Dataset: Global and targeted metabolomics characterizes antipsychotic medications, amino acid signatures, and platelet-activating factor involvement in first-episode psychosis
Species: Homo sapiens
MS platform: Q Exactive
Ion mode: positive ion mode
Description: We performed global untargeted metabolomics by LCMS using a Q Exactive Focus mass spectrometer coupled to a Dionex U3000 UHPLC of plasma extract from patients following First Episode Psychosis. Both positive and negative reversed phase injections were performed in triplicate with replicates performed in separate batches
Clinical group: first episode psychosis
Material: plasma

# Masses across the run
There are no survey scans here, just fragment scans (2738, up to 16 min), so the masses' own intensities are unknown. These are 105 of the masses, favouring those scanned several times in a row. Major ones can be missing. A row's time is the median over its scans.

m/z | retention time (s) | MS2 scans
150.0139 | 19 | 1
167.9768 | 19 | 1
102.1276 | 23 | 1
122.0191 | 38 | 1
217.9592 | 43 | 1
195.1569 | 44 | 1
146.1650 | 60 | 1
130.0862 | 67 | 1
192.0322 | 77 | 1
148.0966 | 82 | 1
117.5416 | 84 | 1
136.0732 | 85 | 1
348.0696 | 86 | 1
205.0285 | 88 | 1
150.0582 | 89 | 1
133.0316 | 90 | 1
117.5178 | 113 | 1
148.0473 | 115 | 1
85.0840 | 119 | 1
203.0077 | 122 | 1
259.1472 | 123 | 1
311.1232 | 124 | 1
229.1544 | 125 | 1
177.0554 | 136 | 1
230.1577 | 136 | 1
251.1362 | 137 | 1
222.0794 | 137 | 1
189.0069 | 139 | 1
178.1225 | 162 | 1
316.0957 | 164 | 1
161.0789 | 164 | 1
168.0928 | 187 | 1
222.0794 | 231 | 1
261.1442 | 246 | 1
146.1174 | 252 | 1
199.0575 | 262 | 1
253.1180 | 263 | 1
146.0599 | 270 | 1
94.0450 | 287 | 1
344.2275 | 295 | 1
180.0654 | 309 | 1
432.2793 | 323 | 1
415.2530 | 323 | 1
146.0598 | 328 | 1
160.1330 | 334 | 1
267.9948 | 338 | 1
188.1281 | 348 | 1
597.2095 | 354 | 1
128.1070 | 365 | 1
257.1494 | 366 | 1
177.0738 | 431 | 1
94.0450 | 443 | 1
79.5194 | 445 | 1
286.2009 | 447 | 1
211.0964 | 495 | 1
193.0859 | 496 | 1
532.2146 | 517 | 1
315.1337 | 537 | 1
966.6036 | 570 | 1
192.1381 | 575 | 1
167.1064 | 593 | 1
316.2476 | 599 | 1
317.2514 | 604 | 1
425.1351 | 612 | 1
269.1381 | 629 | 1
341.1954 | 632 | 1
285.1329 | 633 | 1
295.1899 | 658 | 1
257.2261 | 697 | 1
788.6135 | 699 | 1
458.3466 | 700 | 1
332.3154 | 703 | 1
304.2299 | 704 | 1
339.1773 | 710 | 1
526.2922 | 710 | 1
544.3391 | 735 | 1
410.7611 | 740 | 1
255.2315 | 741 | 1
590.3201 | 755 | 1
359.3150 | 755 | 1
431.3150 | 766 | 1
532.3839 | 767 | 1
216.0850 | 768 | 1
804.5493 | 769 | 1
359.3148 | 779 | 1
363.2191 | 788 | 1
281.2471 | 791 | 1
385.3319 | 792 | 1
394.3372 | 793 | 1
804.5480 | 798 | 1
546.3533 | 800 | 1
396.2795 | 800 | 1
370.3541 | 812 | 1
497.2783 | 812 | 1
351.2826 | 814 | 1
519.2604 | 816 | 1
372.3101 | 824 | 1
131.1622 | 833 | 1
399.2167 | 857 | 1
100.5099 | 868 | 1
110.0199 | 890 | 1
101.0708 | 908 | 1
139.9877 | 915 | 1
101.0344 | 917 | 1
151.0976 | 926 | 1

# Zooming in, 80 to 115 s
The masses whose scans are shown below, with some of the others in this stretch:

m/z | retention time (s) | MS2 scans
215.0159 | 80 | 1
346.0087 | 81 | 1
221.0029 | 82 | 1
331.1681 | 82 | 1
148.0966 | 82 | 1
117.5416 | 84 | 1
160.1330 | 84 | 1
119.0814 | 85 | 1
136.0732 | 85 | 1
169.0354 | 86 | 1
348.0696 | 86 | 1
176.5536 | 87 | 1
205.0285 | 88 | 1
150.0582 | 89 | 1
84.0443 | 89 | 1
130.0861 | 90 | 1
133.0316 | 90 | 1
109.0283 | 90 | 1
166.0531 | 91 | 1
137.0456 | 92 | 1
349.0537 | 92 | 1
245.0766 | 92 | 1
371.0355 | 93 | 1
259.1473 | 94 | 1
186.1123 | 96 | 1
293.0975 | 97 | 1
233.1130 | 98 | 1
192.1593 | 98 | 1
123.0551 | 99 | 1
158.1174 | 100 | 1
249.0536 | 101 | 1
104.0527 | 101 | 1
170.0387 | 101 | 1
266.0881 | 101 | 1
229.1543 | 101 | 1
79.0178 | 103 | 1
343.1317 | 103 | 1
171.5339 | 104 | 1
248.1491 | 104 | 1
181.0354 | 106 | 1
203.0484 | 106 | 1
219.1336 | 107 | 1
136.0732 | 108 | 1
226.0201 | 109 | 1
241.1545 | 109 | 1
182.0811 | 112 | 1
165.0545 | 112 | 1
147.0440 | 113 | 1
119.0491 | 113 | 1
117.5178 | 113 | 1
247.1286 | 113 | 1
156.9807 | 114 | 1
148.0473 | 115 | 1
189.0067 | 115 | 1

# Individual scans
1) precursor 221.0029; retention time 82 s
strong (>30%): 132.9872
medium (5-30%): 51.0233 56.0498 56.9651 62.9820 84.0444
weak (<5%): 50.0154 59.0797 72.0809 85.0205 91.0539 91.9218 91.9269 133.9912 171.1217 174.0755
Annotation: Fragments with one fitting formula: 51.0233 C4H3+. Ranked ion formulas (unconfirmed): C7H10O4PS+, score 0.09.

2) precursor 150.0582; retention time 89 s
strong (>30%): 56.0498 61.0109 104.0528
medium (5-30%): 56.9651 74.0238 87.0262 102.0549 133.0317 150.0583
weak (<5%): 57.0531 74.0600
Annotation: Neutral formula C5H11NO2S ([M+H]+); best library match Methionine, SMILES C(CC(N)C(=O)O)SC.
Peak assignments:
m/z 56.0498 C3H6N+ loss of C2H6O2S
m/z 61.0109 C2H5S+ loss of C3H7NO2
m/z 74.0238 C2H4NO2+ loss of C3H8S
m/z 74.0600 C3H8NO+ loss of C2H4OS
m/z 87.0262 C4H7S+ loss of CH5NO2
m/z 102.0549 C4H8NO2+ loss of CH4S
m/z 104.0528 C4H10NS+ loss of CH2O2
m/z 133.0317 C5H9O2S+ loss of NH3
m/z 150.0583 precursor

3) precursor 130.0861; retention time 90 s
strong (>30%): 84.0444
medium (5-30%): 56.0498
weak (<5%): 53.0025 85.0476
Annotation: Likely formula C6H11NO2 ([M+H]+, ion C6H12NO2+). (p = 0.91).
Peak assignments:
m/z 56.0498 C3H6N+ loss of C3H6O2
m/z 84.0444 C4H6NO+ loss of C2H6O

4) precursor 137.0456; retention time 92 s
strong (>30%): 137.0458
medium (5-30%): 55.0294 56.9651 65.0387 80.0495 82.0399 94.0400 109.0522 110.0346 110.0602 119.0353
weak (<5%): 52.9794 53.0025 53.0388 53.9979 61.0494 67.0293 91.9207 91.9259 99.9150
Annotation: Likely formula C5H4N4O ([M+H]+, ion C5H5N4O+). (p = 0.99). Likely class: Imidazopyrimidines.
Candidates for C5H4N4O [M+H]+, with the chance of each:
0.28 Hypoxanthine, Oc1ncnc2nc[nH]c12
0.18 Allopurinol, Oc1ncnc2n[nH]cc12
0.14 8H-purin-2-ol, Oc1ncc2c(n1)=NCN=2
0.06 3,4-dihydroimidazo[4,5-b]pyrazin-5-one, O=c1cnc2nc[nH]c2[nH]1
0.04 1H-imidazo[4,5-d][1,2,6]oxadiazepine, C1=NOC=Nc2nc[nH]c21
0.30 other
Peak assignments:
m/z 53.0025 C3HO+ loss of C2H4N4
m/z 53.9979 C2NO+ loss of C3H5N3
m/z 55.0294 C2H3N2+ loss of C3H2N2O
m/z 67.0293 C3H3N2+ loss of C2H2N2O
m/z 82.0399 C3H4N3+ loss of C2HNO
m/z 94.0400 C4H4N3+ loss of HNCO
m/z 110.0346 C4H4N3O+ loss of HCN
m/z 119.0353 C5H3N4+ loss of H2O
m/z 137.0458 precursor

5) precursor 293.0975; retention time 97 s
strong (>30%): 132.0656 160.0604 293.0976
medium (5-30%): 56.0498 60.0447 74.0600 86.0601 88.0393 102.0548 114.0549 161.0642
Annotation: Putatively EDTA (C10H16N2O8, [M+H]+): C(=O)(O)CN(CCN(CC(=O)O)CC(=O)O)CC(=O)O.
Peak assignments:
m/z 56.0498 C3H6N+
m/z 60.0447 C2H6NO+
m/z 74.0600 C3H8NO+
m/z 86.0601 C4H8NO+
m/z 88.0393 C3H6NO2+
m/z 102.0548 C4H8NO2+ loss of C6H9NO6
m/z 114.0549 C5H8NO2+ loss of C5H9NO6
m/z 132.0656 C5H10NO3+ loss of C5H7NO5
m/z 160.0604 C6H10NO4+ (*CCN(CC(=O)O)CC(=O)O)
m/z 293.0976 precursor

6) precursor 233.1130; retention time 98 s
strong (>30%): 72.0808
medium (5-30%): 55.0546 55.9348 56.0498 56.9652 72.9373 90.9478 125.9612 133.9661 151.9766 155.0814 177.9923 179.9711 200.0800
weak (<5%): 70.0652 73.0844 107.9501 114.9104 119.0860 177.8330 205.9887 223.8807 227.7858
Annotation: Tentative composition C9H17N2O5+. (p = 0.66).
Candidates for C9H16N2O5 [M+H]+, with the chance of each:
0.30 H-val-asp-oh, CC(C)C(N)C(=O)NC(CC(=O)O)C(=O)O
0.70 other
Peak assignments:
m/z 55.0546 C4H7+ loss of C5H10N2O5
m/z 56.0498 C3H6N+ loss of C6H11NO5
m/z 72.0808 C4H10N+ loss of C5H7NO5
m/z 155.0814 C7H11N2O2+ loss of C2H6O3

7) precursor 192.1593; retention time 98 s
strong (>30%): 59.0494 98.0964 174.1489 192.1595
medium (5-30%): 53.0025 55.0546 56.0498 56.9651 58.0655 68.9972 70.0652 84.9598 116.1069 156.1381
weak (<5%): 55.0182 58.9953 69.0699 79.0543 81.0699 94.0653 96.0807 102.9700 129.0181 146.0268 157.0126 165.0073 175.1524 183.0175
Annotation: Tentative: Triisopropanolamine (C9H21NO3, [M+H]+), CC(O)CN(CC(C)O)CC(C)O, or a close isomer.
Peak assignments:
m/z 55.0546 C4H7+
m/z 56.0498 C3H6N+
m/z 58.0655 C3H8N+ loss of C6H14O3
m/z 59.0494 C3H7O+ loss of C6H15NO2
m/z 69.0699 C5H9+
m/z 70.0652 C4H8N+
m/z 79.0543 C6H7+
m/z 81.0699 C6H9+
m/z 94.0653 C6H8N+
m/z 96.0807 C6H10N+
m/z 98.0964 C6H12N+
m/z 116.1069 C6H14NO+ loss of C3H8O2
m/z 156.1381 C9H18NO+ loss of 2 H2O
m/z 174.1489 C9H20NO2+ loss of H2O
m/z 192.1595 precursor

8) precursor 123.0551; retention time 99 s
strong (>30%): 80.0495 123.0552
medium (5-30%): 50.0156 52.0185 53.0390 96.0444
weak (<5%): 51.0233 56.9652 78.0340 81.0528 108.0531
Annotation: C6H6N2O, seen as [M+H]+. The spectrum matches Nicotinamide, NC(=O)c1cccnc1 (MSI level 2).
Peak assignments:
m/z 50.0156 C4H2+•
m/z 51.0233 C4H3+ loss of C2H4N2O
m/z 52.0185 C3H2N+ loss of C3H5NO
m/z 53.0390 C4H5+ loss of C2H2N2O
m/z 78.0340 C5H4N+ loss of CH3NO
m/z 80.0495 C5H6N+ loss of HNCO
m/z 96.0444 C5H6NO+ loss of HCN
m/z 123.0552 precursor

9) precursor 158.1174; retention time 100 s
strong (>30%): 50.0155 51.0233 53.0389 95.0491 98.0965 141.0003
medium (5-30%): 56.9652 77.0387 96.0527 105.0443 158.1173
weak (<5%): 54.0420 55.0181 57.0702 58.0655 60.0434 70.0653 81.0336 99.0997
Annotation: Ion formula C8H16NO2+; adduct and structure open. (p = 0.99).
Peak assignments:
m/z 50.0155 C4H2+•
m/z 51.0233 C4H3+
m/z 53.0389 C4H5+ loss of C4H11NO2
m/z 70.0653 C4H8N+ loss of C4H8O2
m/z 77.0387 C6H5+
m/z 95.0491 C6H7O+
m/z 98.0965 C6H12N+ loss of C2H4O2
m/z 158.1173 precursor

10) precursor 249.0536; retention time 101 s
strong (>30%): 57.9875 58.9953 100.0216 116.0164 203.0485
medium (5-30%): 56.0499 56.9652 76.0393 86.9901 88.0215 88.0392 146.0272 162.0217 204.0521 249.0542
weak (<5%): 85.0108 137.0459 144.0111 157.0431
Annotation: Ion formula C8H13N2O5S+; adduct and structure open. (p = 1.00).
Peak assignments:
m/z 56.0499 C3H6N+ loss of C5H7NO5S
m/z 58.9953 C2H3S+ loss of C6H10N2O5
m/z 76.0393 C2H6NO2+ loss of C6H7NO3S
m/z 85.0108 C4H5S+ loss of C4H8N2O5
m/z 86.9901 C3H3OS+ loss of C5H10N2O4
m/z 88.0215 C3H6NS+ loss of C5H7NO5
m/z 88.0392 C3H6NO2+ loss of C5H7NO3S
m/z 100.0216 C4H6NS+ loss of C4H7NO5
m/z 116.0164 C4H6NOS+ loss of C4H7NO4
m/z 144.0111 C5H6NO2S+ loss of C3H7NO3
m/z 146.0272 C5H8NO2S+ loss of C3H5NO3
m/z 162.0217 C5H8NO3S+ loss of C3H5NO2
m/z 203.0485 C7H11N2O3S+ loss of CH2O2
m/z 249.0542 precursor

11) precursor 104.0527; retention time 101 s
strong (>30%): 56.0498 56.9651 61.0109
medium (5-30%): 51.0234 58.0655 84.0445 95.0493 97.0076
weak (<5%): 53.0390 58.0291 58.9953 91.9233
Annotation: Likely formula C4H9NS ([M+H]+, ion C4H10NS+). (p = 0.92).
Candidates for C4H9NS [M+H]+, with the chance of each:
0.15 CSCCC=N (in silico)
0.08 1-(methylsulfanylmethyl)aziridine, CSCN1CC1
0.07 N-(methylsulfanylmethyl)ethenamine, C=CNCSC
0.70 other
Peak assignments:
m/z 51.0234 C4H3+
m/z 56.0498 C3H6N+ loss of CH4S
m/z 58.0655 C3H8N+ loss of CH2S
m/z 61.0109 C2H5S+ loss of C2H5N

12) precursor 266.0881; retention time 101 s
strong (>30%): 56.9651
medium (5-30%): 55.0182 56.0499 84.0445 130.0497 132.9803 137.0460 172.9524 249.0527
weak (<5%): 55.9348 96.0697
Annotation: Precursor loses C5H7NO3 to 137.0460. Fragments with one fitting formula: 130.0497 C5H8NO3+, 84.0445 C4H6NO+, 56.0499 C3H6N+, 55.0182 C3H3O+. Often a marker: 84.0445 (glutamate or glutamine fragment); isomers are possible.

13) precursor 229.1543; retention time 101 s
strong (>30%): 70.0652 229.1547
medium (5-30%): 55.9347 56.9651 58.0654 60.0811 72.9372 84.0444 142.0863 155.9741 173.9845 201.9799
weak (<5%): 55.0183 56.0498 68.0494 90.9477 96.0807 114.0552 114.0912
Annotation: Ion formula C11H21N2O3+; adduct and structure open. (p = 1.00). Likely class: Carboxylic acids and derivatives.
Peak assignments:
m/z 56.0498 C3H6N+ loss of C8H15NO3
m/z 58.0654 C3H8N+ loss of C8H13NO3
m/z 60.0811 C3H10N+ loss of C8H11NO3
m/z 70.0652 C4H8N+ loss of C7H13NO3
m/z 84.0444 C4H6NO+ loss of C7H15NO2
m/z 96.0807 C6H10N+ loss of C5H11NO3
m/z 114.0552 C5H8NO2+ loss of C6H13NO
m/z 142.0863 C7H12NO2+ loss of C4H9NO
m/z 229.1547 precursor

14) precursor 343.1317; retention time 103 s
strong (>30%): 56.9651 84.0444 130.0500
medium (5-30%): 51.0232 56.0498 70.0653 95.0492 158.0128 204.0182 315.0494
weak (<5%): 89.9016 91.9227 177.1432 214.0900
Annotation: Tentative composition C15H23N2O5S+. (p = 0.76).
Peak assignments:
m/z 51.0232 C4H3+
m/z 56.0498 C3H6N+
m/z 70.0653 C4H8N+
m/z 84.0444 C4H6NO+
m/z 95.0492 C6H7O+
m/z 130.0500 C5H8NO3+
m/z 214.0900 C10H16NO2S+ loss of C5H7NO3

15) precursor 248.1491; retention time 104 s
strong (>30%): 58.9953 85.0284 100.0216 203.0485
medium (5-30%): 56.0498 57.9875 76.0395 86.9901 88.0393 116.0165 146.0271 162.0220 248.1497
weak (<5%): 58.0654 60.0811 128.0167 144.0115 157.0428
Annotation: Fragments are those of a acylcarnitine. Mass fits CAR 4:0;O, C11H21NO5, as [M+H]+.
Peak assignments:
m/z 56.0498 C3H6N+ loss of C8H16O5
m/z 60.0811 C3H10N+ loss of C8H12O5
m/z 76.0395 C2H6NO2+ loss of C9H16O3
m/z 85.0284 C4H5O2+ loss of C7H17NO3
m/z 88.0393 C3H6NO2+ loss of C8H16O3
m/z 248.1497 precursor

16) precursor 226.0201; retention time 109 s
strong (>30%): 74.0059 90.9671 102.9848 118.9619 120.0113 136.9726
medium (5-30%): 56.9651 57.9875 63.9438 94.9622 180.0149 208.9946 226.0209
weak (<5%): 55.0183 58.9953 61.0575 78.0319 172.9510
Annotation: Likely formula C6H11NO4S2 ([M+H]+, ion C6H12NO4S2+). (p = 1.00).
Candidates for C6H11NO4S2 [M+H]+, with the chance of each:
0.21 2-amino-3-(2-carboxyethyldisulfanyl)propanoic acid, NC(CSSCCC(=O)O)C(=O)O (in silico)
0.04 2-amino-3-(1-carboxyethyldisulfanyl)propanoic acid, CC(SSCC(N)C(=O)O)C(=O)O
0.75 other
Peak assignments:
m/z 58.9953 C2H3S+ loss of C4H9NO4S
m/z 74.0059 C2H4NS+ loss of C4H8O4S
m/z 90.9671 C2H3S2+ loss of C4H9NO4
m/z 94.9622 CH3OS2+ loss of C5H9NO3
m/z 102.9848 C3H3O2S+ loss of C3H9NO2S
m/z 118.9619 C3H3OS2+ loss of C3H9NO3
m/z 120.0113 C3H6NO2S+ loss of C3H6O2S
m/z 136.9726 C3H5O2S2+ loss of C3H7NO2
m/z 180.0149 C5H10NO2S2+ loss of CH2O2
m/z 226.0209 precursor

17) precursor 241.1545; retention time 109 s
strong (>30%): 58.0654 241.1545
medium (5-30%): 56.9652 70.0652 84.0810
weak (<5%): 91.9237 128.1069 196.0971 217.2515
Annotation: Ion formula C12H21N2O3+; adduct and structure open. (p = 1.00).
Peak assignments:
m/z 58.0654 C3H8N+ loss of C9H13NO3
m/z 70.0652 C4H8N+ loss of C8H13NO3
m/z 84.0810 C5H10N+ loss of C7H11NO3
m/z 128.1069 C7H14NO+ loss of C5H7NO2
m/z 196.0971 C10H14NO3+ loss of C2H7N
m/z 241.1545 precursor

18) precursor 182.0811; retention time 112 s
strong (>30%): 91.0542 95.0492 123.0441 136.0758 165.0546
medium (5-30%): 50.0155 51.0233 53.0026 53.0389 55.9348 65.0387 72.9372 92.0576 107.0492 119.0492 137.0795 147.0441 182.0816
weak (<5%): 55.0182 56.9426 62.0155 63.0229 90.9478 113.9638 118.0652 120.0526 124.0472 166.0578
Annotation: [M+H]+ of Tyrosine (C9H11NO3); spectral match. OC(=O)C(N)Cc1ccc(O)cc1.
Peak assignments:
m/z 65.0387 C5H5+ loss of C4H7NO3
m/z 91.0542 C7H7+ benzyl/tropylium
m/z 95.0492 C6H7O+ (*c1ccc(O)cc1)
m/z 107.0492 C7H7O+ hydroxybenzyl
m/z 118.0652 C8H8N+ loss of CH2O2 + H2O
m/z 119.0492 C8H7O+ loss of CH5NO2
m/z 123.0441 C7H7O2+ loss of C2H5NO
m/z 136.0758 C8H10NO+ tyrosine immonium
m/z 147.0441 C9H7O2+ loss of H2O + NH3
m/z 165.0546 C9H9O3+ loss of NH3
m/z 182.0816 precursor

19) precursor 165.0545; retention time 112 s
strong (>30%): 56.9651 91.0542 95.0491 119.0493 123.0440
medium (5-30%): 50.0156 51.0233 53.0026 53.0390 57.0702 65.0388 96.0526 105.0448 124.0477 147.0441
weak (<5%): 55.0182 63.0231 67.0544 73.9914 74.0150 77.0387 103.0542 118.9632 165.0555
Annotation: Elutes with scan 18, and the two masses fit one molecule, C9H11NO3, as [M+H]+ there and [M+H-NH3]+ here. That would make the ion C9H9O3+.
Peak assignments:
m/z 50.0156 C4H2+•
m/z 51.0233 C4H3+ loss of C5H6O3
m/z 53.0026 C3HO+ loss of C6H8O2
m/z 53.0390 C4H5+ loss of C5H4O3
m/z 65.0388 C5H5+ loss of C4H4O3
m/z 91.0542 C7H7+ loss of C2H2O3
m/z 95.0491 C6H7O+ loss of C3H2O2
m/z 119.0493 C8H7O+ loss of CH2O2
m/z 123.0440 C7H7O2+ loss of C2H2O
m/z 147.0441 C9H7O2+ loss of H2O
m/z 165.0555 precursor

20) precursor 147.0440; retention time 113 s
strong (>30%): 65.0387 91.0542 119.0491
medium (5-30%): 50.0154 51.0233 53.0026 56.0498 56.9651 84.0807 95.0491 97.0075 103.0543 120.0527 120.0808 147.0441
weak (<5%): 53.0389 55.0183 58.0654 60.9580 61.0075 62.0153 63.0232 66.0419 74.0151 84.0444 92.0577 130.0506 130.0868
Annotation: Formula only (level 4): ion C9H7O2+; adduct uncertain.
Peak assignments:
m/z 50.0154 C4H2+•
m/z 51.0233 C4H3+ loss of C5H4O2
m/z 53.0026 C3HO+ loss of C6H6O
m/z 63.0232 C5H3+ loss of C4H4O2
m/z 65.0387 C5H5+ loss of C4H2O2
m/z 91.0542 C7H7+ loss of C2O2
m/z 103.0543 C8H7+ loss of CO2
m/z 119.0491 C8H7O+ loss of CO
m/z 147.0441 precursor

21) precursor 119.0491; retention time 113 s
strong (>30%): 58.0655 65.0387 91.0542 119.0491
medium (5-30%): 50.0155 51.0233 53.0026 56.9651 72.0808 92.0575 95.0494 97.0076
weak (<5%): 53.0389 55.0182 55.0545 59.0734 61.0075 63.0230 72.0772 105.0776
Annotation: Ion formula C8H7O+; adduct and structure open. Possibly formed in the source. (p = 1.00).
Peak assignments:
m/z 51.0233 C4H3+ loss of C4H4O
m/z 53.0026 C3HO+ loss of C5H6
m/z 65.0387 C5H5+ loss of C3H2O
m/z 91.0542 C7H7+ loss of CO
m/z 119.0491 precursor

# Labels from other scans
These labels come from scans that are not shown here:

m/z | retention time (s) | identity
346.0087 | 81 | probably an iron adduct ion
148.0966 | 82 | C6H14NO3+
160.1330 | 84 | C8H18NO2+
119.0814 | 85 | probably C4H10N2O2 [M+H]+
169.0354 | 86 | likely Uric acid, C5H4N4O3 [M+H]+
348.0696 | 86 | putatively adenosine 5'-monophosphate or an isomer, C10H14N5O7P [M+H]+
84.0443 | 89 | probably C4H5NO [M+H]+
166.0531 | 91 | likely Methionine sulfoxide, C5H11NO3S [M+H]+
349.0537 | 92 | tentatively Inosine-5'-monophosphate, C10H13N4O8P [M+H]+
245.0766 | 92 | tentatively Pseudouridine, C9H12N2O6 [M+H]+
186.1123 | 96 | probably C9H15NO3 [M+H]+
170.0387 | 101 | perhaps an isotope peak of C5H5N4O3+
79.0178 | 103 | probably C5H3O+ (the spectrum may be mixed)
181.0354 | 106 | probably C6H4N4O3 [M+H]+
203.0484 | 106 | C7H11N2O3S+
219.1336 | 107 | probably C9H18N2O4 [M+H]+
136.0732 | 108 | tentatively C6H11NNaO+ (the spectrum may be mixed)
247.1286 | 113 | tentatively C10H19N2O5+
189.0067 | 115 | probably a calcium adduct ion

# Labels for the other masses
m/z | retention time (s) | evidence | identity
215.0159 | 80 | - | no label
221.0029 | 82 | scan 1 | no label
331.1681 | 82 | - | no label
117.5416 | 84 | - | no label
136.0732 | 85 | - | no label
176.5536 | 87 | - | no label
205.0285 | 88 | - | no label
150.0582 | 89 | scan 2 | putatively Methionine, C5H11NO2S [M+H]+
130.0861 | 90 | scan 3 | probably C6H11NO2 [M+H]+
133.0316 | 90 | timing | probably [M+H-NH3]+ of the molecule that gives 150.0582 (putatively Methionine)
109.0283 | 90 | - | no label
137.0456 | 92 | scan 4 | probably C5H4N4O [M+H]+
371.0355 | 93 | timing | probably [M+Na]+ of the molecule that gives 349.0537 (tentatively Inosine-5'-monophosphate)
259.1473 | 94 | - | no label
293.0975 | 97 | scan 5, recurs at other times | putatively EDTA, C10H16N2O8 [M+H]+, usually a lab contaminant (perhaps background, or a peak's tail)
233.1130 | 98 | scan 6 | tentatively C9H17N2O5+
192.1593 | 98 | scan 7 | tentatively Triisopropanolamine or an isomer, C9H21NO3 [M+H]+, usually a lab contaminant
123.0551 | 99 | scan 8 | putatively Nicotinamide, C6H6N2O [M+H]+
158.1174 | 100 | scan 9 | C8H16NO2+
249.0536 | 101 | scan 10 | C8H13N2O5S+
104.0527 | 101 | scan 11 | probably C4H9NS [M+H]+
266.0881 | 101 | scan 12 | no label
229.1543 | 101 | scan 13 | C11H21N2O3+
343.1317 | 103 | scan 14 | tentatively C15H23N2O5S+
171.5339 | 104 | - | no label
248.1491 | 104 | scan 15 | CAR 4:0;O, C11H21NO5 [M+H]+
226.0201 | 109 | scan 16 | probably C6H11NO4S2 [M+H]+
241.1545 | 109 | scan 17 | C12H21N2O3+
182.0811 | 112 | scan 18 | putatively Tyrosine, C9H11NO3 [M+H]+
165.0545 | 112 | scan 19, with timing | probably [M+H-NH3]+ of the molecule that gives 182.0811 (putatively Tyrosine)
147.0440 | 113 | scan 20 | C9H7O2+
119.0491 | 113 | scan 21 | C8H7O+
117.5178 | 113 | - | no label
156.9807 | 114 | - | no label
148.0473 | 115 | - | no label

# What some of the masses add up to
- At 89 s, 2 masses probably come from one molecule, putatively Methionine (C5H11NO2S): 150.0582 [M+H]+ and 133.0316 [M+H-NH3]+.
- At 92 s, 2 masses probably come from one molecule, tentatively Inosine-5'-monophosphate (C10H13N4O8P): 349.0537 [M+H]+ and 371.0355 [M+Na]+.
- At 112 s, 2 masses probably come from one molecule, putatively Tyrosine (C9H11NO3): 182.0811 [M+H]+ and 165.0545 [M+H-NH3]+.